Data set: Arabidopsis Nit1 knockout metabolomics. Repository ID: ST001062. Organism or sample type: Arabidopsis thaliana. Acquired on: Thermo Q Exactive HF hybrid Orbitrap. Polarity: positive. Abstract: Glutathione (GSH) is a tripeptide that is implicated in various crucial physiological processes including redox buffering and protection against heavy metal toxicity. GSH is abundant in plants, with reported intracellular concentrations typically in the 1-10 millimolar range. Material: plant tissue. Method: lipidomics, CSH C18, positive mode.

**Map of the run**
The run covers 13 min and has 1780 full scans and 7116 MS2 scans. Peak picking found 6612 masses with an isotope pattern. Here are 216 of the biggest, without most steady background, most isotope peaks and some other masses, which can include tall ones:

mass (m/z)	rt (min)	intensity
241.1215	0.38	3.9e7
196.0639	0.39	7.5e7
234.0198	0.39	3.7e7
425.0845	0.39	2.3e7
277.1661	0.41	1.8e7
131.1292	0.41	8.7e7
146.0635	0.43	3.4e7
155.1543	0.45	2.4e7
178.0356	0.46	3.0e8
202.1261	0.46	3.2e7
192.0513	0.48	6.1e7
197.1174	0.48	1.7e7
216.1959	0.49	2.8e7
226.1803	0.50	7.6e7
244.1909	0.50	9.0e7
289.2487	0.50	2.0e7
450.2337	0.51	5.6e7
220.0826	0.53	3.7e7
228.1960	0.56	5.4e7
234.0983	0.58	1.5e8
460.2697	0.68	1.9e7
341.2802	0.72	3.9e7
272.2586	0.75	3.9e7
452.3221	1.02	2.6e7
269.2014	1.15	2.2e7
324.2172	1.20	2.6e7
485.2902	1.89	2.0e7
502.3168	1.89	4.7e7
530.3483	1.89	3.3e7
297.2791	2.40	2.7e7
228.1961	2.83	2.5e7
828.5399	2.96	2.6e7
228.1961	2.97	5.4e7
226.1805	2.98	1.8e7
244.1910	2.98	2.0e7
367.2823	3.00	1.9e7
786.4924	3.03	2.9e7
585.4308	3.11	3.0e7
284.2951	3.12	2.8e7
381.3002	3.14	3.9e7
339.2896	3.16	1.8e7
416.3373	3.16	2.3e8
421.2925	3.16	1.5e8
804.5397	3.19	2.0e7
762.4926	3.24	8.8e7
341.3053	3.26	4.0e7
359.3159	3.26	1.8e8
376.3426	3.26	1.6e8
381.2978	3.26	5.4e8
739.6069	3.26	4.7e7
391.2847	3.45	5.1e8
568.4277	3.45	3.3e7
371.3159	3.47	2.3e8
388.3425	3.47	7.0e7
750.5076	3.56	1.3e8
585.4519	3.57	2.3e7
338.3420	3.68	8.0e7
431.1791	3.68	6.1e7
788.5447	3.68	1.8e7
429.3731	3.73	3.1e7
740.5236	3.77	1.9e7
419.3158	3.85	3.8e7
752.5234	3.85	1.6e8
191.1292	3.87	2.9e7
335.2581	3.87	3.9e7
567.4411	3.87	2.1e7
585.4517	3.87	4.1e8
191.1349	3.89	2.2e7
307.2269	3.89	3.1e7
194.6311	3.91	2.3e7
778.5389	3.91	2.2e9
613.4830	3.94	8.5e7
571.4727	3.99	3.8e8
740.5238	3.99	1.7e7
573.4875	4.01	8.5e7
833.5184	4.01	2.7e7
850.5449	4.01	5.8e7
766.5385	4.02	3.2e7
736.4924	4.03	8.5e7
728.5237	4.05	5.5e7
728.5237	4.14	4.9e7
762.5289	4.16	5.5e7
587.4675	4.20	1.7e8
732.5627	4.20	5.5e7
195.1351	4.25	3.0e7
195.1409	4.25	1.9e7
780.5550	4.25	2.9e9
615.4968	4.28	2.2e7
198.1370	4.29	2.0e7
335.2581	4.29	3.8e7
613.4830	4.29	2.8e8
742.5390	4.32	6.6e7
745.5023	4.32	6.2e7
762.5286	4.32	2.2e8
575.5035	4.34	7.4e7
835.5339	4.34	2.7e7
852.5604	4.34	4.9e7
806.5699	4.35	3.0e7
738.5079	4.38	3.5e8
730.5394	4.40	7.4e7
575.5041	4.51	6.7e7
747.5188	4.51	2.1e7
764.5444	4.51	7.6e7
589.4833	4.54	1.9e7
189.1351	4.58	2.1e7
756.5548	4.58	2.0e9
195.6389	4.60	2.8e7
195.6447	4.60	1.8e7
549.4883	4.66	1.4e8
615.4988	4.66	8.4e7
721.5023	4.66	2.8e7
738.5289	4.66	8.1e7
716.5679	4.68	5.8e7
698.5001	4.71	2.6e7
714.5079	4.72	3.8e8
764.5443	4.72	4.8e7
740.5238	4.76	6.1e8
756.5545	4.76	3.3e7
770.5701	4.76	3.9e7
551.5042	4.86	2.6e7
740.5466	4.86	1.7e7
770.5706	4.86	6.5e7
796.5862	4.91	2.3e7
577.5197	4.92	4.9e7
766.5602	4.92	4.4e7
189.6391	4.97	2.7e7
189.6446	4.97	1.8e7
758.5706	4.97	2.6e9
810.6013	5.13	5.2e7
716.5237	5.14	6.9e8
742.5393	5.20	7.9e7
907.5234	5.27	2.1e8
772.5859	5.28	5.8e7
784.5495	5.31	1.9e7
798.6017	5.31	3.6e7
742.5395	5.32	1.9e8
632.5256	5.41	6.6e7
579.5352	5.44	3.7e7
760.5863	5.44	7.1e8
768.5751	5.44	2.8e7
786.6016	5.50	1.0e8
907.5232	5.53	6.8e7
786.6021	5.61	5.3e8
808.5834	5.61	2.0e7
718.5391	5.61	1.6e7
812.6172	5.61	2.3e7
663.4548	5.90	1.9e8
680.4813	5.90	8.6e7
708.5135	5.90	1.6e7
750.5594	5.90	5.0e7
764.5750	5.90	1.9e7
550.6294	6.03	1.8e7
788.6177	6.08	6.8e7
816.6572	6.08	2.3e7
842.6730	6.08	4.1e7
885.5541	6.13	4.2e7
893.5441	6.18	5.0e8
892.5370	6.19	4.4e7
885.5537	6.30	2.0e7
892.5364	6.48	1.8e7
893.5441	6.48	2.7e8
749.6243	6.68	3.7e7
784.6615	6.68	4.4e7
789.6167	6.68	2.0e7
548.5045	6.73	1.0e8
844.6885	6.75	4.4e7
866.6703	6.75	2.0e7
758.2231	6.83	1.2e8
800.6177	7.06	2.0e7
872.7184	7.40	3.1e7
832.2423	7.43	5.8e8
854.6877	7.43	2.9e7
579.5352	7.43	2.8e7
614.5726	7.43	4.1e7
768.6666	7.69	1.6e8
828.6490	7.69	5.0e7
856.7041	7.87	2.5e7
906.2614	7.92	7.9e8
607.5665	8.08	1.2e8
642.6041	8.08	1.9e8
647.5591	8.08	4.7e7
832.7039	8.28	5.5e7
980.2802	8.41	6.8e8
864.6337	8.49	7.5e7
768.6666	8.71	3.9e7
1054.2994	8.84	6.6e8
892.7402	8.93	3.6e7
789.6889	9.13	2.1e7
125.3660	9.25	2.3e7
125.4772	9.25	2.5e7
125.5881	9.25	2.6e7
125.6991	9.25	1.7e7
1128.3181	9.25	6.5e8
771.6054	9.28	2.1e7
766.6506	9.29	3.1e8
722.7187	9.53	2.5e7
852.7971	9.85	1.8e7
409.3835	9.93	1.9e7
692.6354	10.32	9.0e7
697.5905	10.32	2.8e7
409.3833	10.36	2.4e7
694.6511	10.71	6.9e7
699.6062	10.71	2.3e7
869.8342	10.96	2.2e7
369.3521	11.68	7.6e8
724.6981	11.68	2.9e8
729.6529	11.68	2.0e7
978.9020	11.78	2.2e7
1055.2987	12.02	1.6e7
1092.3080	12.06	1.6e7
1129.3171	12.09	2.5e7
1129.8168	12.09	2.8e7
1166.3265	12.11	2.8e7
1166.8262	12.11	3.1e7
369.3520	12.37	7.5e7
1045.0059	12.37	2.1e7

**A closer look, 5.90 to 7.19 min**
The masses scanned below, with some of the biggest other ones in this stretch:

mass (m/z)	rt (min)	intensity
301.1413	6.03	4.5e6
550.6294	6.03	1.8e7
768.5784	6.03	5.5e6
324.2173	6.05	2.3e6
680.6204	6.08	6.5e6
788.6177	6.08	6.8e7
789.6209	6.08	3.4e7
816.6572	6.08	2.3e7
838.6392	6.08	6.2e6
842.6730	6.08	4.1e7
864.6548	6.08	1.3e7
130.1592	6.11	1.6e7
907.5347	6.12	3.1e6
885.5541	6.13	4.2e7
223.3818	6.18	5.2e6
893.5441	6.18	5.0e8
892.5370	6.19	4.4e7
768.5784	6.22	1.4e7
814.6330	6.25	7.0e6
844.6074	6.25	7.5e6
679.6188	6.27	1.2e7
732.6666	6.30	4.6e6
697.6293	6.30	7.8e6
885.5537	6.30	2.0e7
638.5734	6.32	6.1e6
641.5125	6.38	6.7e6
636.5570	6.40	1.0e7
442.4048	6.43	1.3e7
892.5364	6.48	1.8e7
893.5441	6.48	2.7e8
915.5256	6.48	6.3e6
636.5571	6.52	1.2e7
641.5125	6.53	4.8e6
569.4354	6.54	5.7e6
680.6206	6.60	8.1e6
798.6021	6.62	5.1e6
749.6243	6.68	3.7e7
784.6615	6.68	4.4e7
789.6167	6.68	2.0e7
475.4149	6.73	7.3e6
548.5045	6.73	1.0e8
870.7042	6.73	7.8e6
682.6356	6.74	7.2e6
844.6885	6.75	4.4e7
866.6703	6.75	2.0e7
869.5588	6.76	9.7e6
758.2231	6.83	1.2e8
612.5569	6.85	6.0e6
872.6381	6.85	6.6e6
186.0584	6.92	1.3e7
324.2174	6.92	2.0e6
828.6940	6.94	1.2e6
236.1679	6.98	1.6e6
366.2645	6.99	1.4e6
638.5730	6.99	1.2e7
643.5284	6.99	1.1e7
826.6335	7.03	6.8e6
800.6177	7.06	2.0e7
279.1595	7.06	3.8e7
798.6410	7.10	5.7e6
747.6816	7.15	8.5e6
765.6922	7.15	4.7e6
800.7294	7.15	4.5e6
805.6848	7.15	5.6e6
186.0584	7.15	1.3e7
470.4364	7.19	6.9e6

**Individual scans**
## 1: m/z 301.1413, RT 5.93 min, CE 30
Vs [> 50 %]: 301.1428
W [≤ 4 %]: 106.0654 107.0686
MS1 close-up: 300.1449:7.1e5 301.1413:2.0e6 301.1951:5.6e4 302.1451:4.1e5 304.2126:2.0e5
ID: The ion is C16H22NaO4+. This ion alone may not settle the call.

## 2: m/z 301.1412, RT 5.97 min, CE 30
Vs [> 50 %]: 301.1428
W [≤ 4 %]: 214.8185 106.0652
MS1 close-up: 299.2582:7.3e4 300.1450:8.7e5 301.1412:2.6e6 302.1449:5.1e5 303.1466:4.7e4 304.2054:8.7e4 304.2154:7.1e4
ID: The ion is C16H22NaO4+. This ion alone may not settle the call.

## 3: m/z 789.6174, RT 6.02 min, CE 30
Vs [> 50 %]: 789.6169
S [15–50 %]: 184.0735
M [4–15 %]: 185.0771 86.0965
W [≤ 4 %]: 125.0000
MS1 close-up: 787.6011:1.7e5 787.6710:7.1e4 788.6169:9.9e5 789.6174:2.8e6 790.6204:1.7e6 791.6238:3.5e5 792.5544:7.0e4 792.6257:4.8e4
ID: Likely the lipid PC 36:1 (C44H86NO8P, [M+H]+). What was isolated is the M+1 isotope of that ion. Confidence 0.71.

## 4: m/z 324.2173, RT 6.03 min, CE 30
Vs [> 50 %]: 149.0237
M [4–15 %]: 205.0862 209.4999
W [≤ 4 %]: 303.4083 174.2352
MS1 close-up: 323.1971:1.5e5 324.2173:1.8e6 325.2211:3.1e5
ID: C18H30NO4+; most likely C18H26O4 as [M+NH4]+. No structure assigned. Confidence 0.98.
Chance of each structure for C18H26O4 [M+NH4]+: 1-O-butyl 2-O-hexyl benzene-1,2-dicarboxylate, CCCCCCOC(=O)c1ccccc1C(=O)OCCCC, p=0.18 | not listed, p=0.82
Peak formulas, by exact mass: 149.0237 = C8H5O3+

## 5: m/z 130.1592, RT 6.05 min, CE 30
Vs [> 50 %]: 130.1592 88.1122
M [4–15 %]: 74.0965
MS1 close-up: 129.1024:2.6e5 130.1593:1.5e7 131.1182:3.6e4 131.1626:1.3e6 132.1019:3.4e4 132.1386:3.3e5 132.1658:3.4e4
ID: The ion is C8H20N+. Confidence 1.00.
Peak formulas, by exact mass: 74.0965 = C4H12N+ loss of C4H8 | 88.1122 = C5H14N+ loss of C3H6 | 130.1592 = precursor

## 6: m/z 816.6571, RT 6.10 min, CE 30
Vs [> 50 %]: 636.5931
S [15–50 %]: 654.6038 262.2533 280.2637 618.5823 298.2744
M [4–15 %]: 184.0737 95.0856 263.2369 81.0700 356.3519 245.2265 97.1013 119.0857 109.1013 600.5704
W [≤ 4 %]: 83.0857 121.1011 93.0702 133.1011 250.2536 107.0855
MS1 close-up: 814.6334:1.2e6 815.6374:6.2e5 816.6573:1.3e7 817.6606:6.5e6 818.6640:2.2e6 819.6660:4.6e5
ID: A weak lead: HexCer 40:1;O4, C46H89NO10, [M+H]+. Confidence 0.68.
Peak formulas, by exact mass: 81.0700 = C6H9+ | 95.0856 = C7H11+ | 97.1013 = C7H13+ | 109.1013 = C8H13+ | 119.0857 = C9H11+ | 245.2265 = C18H29+ | 262.2533 = C18H32N+ | 263.2369 = C18H31O+ | 280.2637 = C18H34NO+ | 298.2744 = C18H36NO2+ | 356.3519 = C22H46NO2+ | 618.5823 = C40H76NO3+ loss of C6H14O7 | 636.5931 = C40H78NO4+ loss of C6H12O6 | 654.6038 = C40H80NO5+ loss of C6H10O5

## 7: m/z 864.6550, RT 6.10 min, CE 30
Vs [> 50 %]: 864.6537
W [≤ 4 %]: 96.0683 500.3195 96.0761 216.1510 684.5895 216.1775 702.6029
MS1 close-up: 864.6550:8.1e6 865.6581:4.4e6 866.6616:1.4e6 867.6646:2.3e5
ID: The ion is C48H91NNaO10+.

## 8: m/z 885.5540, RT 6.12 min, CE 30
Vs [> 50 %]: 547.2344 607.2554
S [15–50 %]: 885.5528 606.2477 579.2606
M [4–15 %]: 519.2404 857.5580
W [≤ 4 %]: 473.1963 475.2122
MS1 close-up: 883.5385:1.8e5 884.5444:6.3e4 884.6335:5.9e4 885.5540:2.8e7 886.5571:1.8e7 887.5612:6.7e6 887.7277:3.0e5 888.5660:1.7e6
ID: [M+H]+ of C55H72N4O6; a weak lead is Pheophytin-b, C=Cc1c(C)c2cc3nc(c4c5[nH]c(cc6nc(cc1[nH]2)C(C=O)=C6CC)c(C)c5C(=O)C4C(=O)OC)C(CCC(=O)OCC=C(C)CCCC(C)CCCC(C)CCCC(C)C)C3C or something close to it. Confidence 0.67.
Peak formulas, by exact mass: 519.2404 = C32H31N4O3+ | 547.2344 = C33H31N4O4+ | 579.2606 = C34H35N4O5+ | 606.2477 = C35H34N4O6+• | 607.2554 = C35H35N4O6+ | 857.5580 = C54H73N4O5+ loss of CO | 885.5528 = precursor

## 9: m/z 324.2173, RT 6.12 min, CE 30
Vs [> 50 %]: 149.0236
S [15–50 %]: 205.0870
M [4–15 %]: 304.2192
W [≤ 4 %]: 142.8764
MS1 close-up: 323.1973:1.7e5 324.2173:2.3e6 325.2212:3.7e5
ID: C18H30NO4+; most likely C18H26O4 as [M+NH4]+. No structure assigned. Confidence 0.96.
Chance of each structure for C18H26O4 [M+NH4]+: 1-O-butyl 2-O-hexyl benzene-1,2-dicarboxylate, CCCCCCOC(=O)c1ccccc1C(=O)OCCCC, p=0.13 | not listed, p=0.87
Peak formulas, by exact mass: 149.0236 = C8H5O3+

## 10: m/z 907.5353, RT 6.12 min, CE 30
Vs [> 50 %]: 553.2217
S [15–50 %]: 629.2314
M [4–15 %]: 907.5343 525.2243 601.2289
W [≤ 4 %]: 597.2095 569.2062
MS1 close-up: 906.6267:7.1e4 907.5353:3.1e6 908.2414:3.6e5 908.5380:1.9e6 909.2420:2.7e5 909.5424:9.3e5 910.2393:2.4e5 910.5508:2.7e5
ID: Appears at about the same time as scan 8, and together they fit one molecule, C55H72N4O6, as [M+H]+ there and [M+Na]+ here. So this ion is probably C55H72N4NaO6+.
Peak formulas, by exact mass: 525.2243 = C31H34NaO6+ | 553.2217 = C33H30N4NaO3+ | 907.5343 = precursor

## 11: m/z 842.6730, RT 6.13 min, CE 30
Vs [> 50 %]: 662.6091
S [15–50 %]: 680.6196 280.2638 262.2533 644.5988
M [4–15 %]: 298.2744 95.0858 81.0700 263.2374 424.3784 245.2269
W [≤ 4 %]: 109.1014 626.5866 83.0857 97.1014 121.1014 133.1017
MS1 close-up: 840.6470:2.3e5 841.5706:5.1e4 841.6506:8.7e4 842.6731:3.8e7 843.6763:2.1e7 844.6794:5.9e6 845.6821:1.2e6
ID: Likely the lipid HexCer 42:2;O4 (C48H91NO10, [M+H]+). Confidence 0.71.
Peak formulas, by exact mass: 81.0700 = C6H9+ | 95.0858 = C7H11+ | 245.2269 = C18H29+ | 262.2533 = C18H32N+ | 263.2374 = C18H31O+ | 280.2638 = C18H34NO+ | 298.2744 = C18H36NO2+ | 424.3784 = C26H50NO3+ | 644.5988 = C42H78NO3+ loss of C6H14O7 | 662.6091 = C42H80NO4+ loss of C6H12O6 | 680.6196 = C42H82NO5+ loss of C6H10O5

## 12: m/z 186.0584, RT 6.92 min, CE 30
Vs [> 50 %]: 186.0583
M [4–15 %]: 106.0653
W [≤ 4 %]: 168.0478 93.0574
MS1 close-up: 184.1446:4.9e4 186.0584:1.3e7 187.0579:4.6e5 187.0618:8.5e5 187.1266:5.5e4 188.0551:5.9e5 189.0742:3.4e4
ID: Ion formula probably C8H12NO2S+. This spectrum alone may not be enough to confirm it. Confidence 0.80.
Peak formulas, by exact mass: 93.0574 = C6H7N+• | 106.0653 = C7H8N+ loss of CH4O2S | 168.0478 = C8H10NOS+ loss of H2O | 186.0583 = precursor

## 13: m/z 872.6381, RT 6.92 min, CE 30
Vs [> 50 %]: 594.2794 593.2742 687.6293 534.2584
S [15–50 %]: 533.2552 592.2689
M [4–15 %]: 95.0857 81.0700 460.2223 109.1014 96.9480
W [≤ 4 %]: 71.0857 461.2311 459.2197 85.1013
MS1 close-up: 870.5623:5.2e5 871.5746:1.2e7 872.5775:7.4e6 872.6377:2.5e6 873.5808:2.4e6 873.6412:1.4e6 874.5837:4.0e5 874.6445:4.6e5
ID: Ion formula probably C48H91NO10P+. The spectrum may be mixed.

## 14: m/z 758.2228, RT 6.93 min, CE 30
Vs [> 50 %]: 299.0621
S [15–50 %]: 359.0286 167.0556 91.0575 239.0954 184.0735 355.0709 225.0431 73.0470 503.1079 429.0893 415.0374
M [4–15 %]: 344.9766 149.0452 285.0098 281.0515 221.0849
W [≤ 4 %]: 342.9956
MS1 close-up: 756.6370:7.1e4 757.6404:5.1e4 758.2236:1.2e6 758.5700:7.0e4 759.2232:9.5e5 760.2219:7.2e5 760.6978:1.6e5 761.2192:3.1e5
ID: Reads as siloxane background ion. Confidence 0.95.

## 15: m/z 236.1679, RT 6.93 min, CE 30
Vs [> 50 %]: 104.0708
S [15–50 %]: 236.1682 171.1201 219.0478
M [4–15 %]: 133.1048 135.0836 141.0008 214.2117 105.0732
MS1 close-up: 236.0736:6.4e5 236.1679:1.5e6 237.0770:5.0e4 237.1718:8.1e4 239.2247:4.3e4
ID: Candidate ion formulas, none certain: C11H26NO2S+, score 0.83. The first would be C11H25NO2S as [M+H]+. Assuming C11H26NO2S+: fragments: 171.1201 C10H19S+, 135.0836 C6H15OS+, 133.1048 C7H17S+, 104.0708 C4H10NO2+.

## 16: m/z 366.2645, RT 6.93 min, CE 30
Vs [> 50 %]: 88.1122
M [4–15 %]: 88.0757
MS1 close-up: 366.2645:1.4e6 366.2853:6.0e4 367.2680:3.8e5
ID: Ion formula probably C21H36NO4+. This scan alone may not settle the call. Confidence 0.90.
Peak formulas, by exact mass: 88.0757 = C4H10NO+ | 88.1122 = C5H14N+

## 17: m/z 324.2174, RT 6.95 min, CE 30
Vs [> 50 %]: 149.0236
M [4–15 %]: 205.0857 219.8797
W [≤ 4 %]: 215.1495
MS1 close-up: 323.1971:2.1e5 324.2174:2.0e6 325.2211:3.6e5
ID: Ion formula probably C18H30NO4+. Confidence 0.73.
Peak formulas, by exact mass: 149.0236 = C8H5O3+

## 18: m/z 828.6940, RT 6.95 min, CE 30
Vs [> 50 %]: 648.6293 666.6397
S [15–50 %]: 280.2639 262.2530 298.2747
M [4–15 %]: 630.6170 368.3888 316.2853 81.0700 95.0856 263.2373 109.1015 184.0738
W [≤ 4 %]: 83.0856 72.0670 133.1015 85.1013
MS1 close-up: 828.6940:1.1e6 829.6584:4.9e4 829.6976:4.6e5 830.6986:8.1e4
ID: A weak lead: HexCer 42:1;O3, C48H93NO9, [M+H]+. Confidence 0.71.
Peak formulas, by exact mass: 81.0700 = C6H9+ | 95.0856 = C7H11+ | 109.1015 = C8H13+ | 262.2530 = C18H32N+ | 263.2373 = C18H31O+ | 280.2639 = C18H34NO+ | 298.2747 = C18H36NO2+ | 316.2853 = C18H38NO3+ | 368.3888 = C24H50NO+ | 648.6293 = C42H82NO3+ loss of C6H12O6 | 666.6397 = C42H84NO4+ loss of C6H10O5

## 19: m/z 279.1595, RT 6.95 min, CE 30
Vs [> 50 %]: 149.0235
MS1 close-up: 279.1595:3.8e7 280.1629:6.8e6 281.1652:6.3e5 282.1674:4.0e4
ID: [M+H]+ of C16H22O4; a weak lead is Dibutyl phthalate, CCCCOC(=O)c1ccccc1C(=O)OCCCC or something close to it. Confidence 0.61.
Chance of each structure for C16H22O4 [M+H]+: Dibutyl phthalate, CCCCOC(=O)c1ccccc1C(=O)OCCCC, p=0.47 | Diisobutyl phthalate, CC(C)COC(=O)c1ccccc1C(=O)OCC(C)C, p=0.06 | Octyl hydrogen phthalate, CCCCCCCCOC(=O)c1ccccc1C(=O)O, p=0.05 | not listed, p=0.42
Peak formulas, by exact mass: 149.0235 = C8H5O3+ loss of C8H18O

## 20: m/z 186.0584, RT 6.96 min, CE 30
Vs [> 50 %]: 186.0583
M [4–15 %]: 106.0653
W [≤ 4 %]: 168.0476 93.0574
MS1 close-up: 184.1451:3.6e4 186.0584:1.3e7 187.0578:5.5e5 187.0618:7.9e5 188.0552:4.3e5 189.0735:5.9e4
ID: Ion formula probably C8H12NO2S+. This spectrum alone may not be enough to confirm it. Confidence 0.82.
Peak formulas, by exact mass: 93.0574 = C6H7N+• | 106.0653 = C7H8N+ loss of CH4O2S | 168.0476 = C8H10NOS+ loss of H2O | 186.0583 = precursor

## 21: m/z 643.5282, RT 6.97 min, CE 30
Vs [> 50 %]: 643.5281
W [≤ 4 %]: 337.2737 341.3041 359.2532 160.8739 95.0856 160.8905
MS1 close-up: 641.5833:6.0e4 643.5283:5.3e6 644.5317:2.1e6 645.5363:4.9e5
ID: C39H72NaO5+; most likely C39H72O5 as [M+Na]+. No structure assigned.

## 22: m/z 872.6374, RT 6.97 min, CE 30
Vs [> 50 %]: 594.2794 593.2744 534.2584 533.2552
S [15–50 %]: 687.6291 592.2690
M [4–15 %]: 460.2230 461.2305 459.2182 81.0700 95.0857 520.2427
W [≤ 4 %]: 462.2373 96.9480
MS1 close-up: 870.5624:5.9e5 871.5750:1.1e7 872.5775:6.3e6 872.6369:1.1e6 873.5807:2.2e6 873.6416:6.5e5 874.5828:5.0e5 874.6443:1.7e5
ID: Ion formula probably C48H91NO10P+. The spectrum may be mixed.

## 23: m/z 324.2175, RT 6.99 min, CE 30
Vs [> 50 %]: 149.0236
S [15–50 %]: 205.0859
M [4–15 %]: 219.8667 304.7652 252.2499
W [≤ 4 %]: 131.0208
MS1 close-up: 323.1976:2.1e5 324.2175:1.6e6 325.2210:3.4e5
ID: Ion formula probably C18H30NO4+. Confidence 0.73.
Peak formulas, by exact mass: 149.0236 = C8H5O3+

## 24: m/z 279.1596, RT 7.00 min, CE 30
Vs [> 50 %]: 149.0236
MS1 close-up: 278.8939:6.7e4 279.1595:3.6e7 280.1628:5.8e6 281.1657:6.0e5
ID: [M+H]+ of C16H22O4; a weak lead is Dibutyl phthalate, CCCCOC(=O)c1ccccc1C(=O)OCCCC or something close to it. Confidence 0.61.
Chance of each structure for C16H22O4 [M+H]+: Dibutyl phthalate, CCCCOC(=O)c1ccccc1C(=O)OCCCC, p=0.47 | Diisobutyl phthalate, CC(C)COC(=O)c1ccccc1C(=O)OCC(C)C, p=0.06 | Octyl hydrogen phthalate, CCCCCCCCOC(=O)c1ccccc1C(=O)O, p=0.05 | not listed, p=0.42
Peak formulas, by exact mass: 149.0236 = C8H5O3+ loss of C8H18O

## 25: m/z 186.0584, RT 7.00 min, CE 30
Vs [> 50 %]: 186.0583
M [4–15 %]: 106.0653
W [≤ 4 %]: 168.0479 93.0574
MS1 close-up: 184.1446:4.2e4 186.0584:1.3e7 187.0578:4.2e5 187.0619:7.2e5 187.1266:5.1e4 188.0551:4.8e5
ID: Ion formula probably C8H12NO2S+. This spectrum alone may not be enough to confirm it. Confidence 0.82.
Peak formulas, by exact mass: 93.0574 = C6H7N+• | 106.0653 = C7H8N+ loss of CH4O2S | 168.0479 = C8H10NOS+ loss of H2O | 186.0583 = precursor

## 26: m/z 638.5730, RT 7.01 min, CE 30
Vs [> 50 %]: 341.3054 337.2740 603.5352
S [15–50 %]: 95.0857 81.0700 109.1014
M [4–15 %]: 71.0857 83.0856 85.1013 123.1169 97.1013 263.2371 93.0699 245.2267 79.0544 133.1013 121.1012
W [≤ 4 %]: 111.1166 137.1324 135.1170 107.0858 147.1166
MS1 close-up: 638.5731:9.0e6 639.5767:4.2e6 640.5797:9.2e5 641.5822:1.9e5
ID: Comes out with scan 21, and together they fit one molecule, C39H72O5, as [M+Na]+ there and [M+NH4]+ here. DG 18:0_18:2, C39H72O5, [M+NH4]+; diacylglycerol by its class-specific fragments.
Peak formulas, by exact mass: 71.0857 = C5H11+ | 79.0544 = C6H7+ | 81.0700 = C6H9+ | 83.0856 = C6H11+ | 85.1013 = C6H13+ | 93.0699 = C7H9+ | 95.0857 = C7H11+ | 97.1013 = C7H13+ | 109.1014 = C8H13+ | 121.1012 = C9H13+ | 123.1169 = C9H15+ | 133.1013 = C10H13+ | 245.2267 = C18H29+ | 263.2371 = C18H31O+ | 337.2740 = C21H37O3+ | 341.3054 = C21H41O3+ | 603.5352 = C39H71O4+ loss of H2O + NH3

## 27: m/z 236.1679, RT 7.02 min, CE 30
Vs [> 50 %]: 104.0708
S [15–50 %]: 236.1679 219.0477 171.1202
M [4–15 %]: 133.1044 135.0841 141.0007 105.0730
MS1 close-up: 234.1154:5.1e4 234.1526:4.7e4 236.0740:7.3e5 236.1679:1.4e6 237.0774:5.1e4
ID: Candidate ion formulas, none certain: C11H26NO2S+, score 0.81. The first would be C11H25NO2S as [M+H]+. Assuming C11H26NO2S+: fragments: 171.1202 C10H19S+, 135.0841 C6H15OS+, 133.1044 C7H17S+, 104.0708 C4H10NO2+.

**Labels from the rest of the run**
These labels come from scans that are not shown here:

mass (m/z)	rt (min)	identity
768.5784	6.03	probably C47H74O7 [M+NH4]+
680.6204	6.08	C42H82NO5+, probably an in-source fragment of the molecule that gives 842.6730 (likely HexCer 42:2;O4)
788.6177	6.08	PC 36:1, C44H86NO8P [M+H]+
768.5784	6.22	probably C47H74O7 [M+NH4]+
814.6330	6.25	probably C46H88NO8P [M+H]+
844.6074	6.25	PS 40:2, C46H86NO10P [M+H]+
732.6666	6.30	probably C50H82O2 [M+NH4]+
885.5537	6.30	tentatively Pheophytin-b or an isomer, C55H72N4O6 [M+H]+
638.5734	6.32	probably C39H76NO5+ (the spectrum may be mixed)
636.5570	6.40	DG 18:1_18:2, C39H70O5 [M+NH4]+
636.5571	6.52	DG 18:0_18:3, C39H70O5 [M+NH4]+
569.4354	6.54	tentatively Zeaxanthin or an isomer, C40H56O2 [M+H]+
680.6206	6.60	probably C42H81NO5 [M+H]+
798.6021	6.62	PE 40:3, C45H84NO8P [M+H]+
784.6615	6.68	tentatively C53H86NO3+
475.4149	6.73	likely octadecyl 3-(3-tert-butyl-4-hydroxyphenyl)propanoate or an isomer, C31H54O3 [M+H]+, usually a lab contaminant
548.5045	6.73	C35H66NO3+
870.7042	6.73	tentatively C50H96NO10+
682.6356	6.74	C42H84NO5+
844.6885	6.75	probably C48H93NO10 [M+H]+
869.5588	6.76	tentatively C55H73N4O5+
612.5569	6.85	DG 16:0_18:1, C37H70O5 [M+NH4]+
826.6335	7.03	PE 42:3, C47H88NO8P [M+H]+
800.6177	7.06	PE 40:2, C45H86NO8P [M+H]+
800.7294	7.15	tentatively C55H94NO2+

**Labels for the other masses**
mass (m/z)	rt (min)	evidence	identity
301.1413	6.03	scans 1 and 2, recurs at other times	probably C16H22NaO4+ (perhaps background, or a peak's tail)
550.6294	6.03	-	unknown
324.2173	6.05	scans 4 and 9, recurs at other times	probably C18H26O4 [M+NH4]+ (perhaps background, or a peak's tail)
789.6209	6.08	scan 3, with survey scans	probably an isotope peak of 788.6177
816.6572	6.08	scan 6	tentatively HexCer 40:1;O4, C46H89NO10 [M+H]+
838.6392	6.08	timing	probably [M+Na]+ of the molecule that gives 816.6572 (tentatively HexCer 40:1;O4)
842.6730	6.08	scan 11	likely HexCer 42:2;O4, C48H91NO10 [M+H]+
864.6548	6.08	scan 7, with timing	probably [M+Na]+ of the molecule that gives 842.6730 (likely HexCer 42:2;O4)
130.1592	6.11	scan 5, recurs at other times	C8H20N+ (perhaps background, or a peak's tail)
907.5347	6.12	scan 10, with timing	probably [M+Na]+ of the molecule that gives 885.5541 (tentatively Pheophytin-b or an isomer)
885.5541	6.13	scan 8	tentatively Pheophytin-b or an isomer, C55H72N4O6 [M+H]+
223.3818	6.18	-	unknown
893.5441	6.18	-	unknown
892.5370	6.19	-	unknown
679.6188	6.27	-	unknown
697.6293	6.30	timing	probably [M+H-H2O]+ of the molecule that gives 732.6666 (C50H82O2)
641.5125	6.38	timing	probably [M+Na]+ of the molecule that gives 636.5570 (DG 18:1_18:2)
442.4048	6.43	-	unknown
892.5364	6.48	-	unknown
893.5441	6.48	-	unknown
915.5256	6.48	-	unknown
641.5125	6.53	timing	probably [M+Na]+ of the molecule that gives 636.5571 (DG 18:0_18:3)
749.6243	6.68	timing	probably [M+H-H2O]+ of the molecule that gives 784.6615 (tentatively C53H82O3)
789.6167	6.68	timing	probably [M+Na]+ of the molecule that gives 784.6615 (tentatively C53H82O3)
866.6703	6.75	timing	probably [M+Na]+ of the molecule that gives 844.6885 (C48H93NO10)
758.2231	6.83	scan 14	probably a siloxane background ion
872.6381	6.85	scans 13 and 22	tentatively C48H91NO10P+ (the spectrum may be mixed)
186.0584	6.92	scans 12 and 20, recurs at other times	tentatively C8H12NO2S+ (perhaps background, or a peak's tail)
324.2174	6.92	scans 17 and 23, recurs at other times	tentatively C18H30NO4+ (perhaps background, or a peak's tail)
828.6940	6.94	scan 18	tentatively HexCer 42:1;O3, C48H93NO9 [M+H]+
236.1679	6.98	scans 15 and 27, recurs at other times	unknown (perhaps background, or a peak's tail)
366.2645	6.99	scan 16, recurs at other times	tentatively C21H36NO4+ (perhaps background, or a peak's tail)
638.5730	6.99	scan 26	DG 18:0_18:2, C39H72O5 [M+NH4]+
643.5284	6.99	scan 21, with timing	probably [M+Na]+ of the molecule that gives 638.5730 (DG 18:0_18:2)
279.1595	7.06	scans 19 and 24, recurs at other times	tentatively Dibutyl phthalate or an isomer, C16H22O4 [M+H]+, usually a lab contaminant (perhaps background, or a peak's tail)
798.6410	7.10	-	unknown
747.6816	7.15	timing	probably [M+H-2H2O]+ of the molecule that gives 800.7294 (tentatively C55H90O2)
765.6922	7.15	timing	probably [M+H-H2O]+ of the molecule that gives 800.7294 (tentatively C55H90O2)
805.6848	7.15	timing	probably [M+Na]+ of the molecule that gives 800.7294 (tentatively C55H90O2)
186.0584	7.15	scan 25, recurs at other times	tentatively C8H12NO2S+ (perhaps background, or a peak's tail)
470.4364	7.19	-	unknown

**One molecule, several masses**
- At 6.08 min, 3 masses probably come from one molecule, likely HexCer 42:2;O4 (C48H91NO10): 842.6730 [M+H]+, 864.6548 [M+Na]+ and 680.6204 fragment.
- At 6.08 min, 2 masses probably come from one molecule, tentatively HexCer 40:1;O4 (C46H89NO10): 816.6572 [M+H]+ and 838.6392 [M+Na]+.
- At 6.13 min, 2 masses probably come from one molecule, tentatively Pheophytin-b or an isomer (C55H72N4O6): 885.5541 [M+H]+ and 907.5347 [M+Na]+.
- At 6.30 min, 2 masses probably come from one molecule, C50H82O2: 732.6666 [M+NH4]+ and 697.6293 [M+H-H2O]+.
- At 6.40 min, 2 masses probably come from one molecule, DG 18:1_18:2 (C39H70O5): 636.5570 [M+NH4]+ and 641.5125 [M+Na]+.
- At 6.52 min, 2 masses probably come from one molecule, DG 18:0_18:3 (C39H70O5): 636.5571 [M+NH4]+ and 641.5125 [M+Na]+.
- At 6.68 min, 3 masses probably come from one molecule, C53H82O3: 784.6615 [M+NH4]+, 789.6167 [M+Na]+ and 749.6243 [M+H-H2O]+.
- At 6.75 min, 2 masses probably come from one molecule, C48H93NO10: 844.6885 [M+H]+ and 866.6703 [M+Na]+.
- At 6.99 min, 2 masses probably come from one molecule, DG 18:0_18:2 (C39H72O5): 638.5730 [M+NH4]+ and 643.5284 [M+Na]+.
- At 7.15 min, 4 masses probably come from one molecule, C55H90O2: 800.7294 [M+NH4]+, 805.6848 [M+Na]+, 765.6922 [M+H-H2O]+ and 747.6816 [M+H-2H2O]+.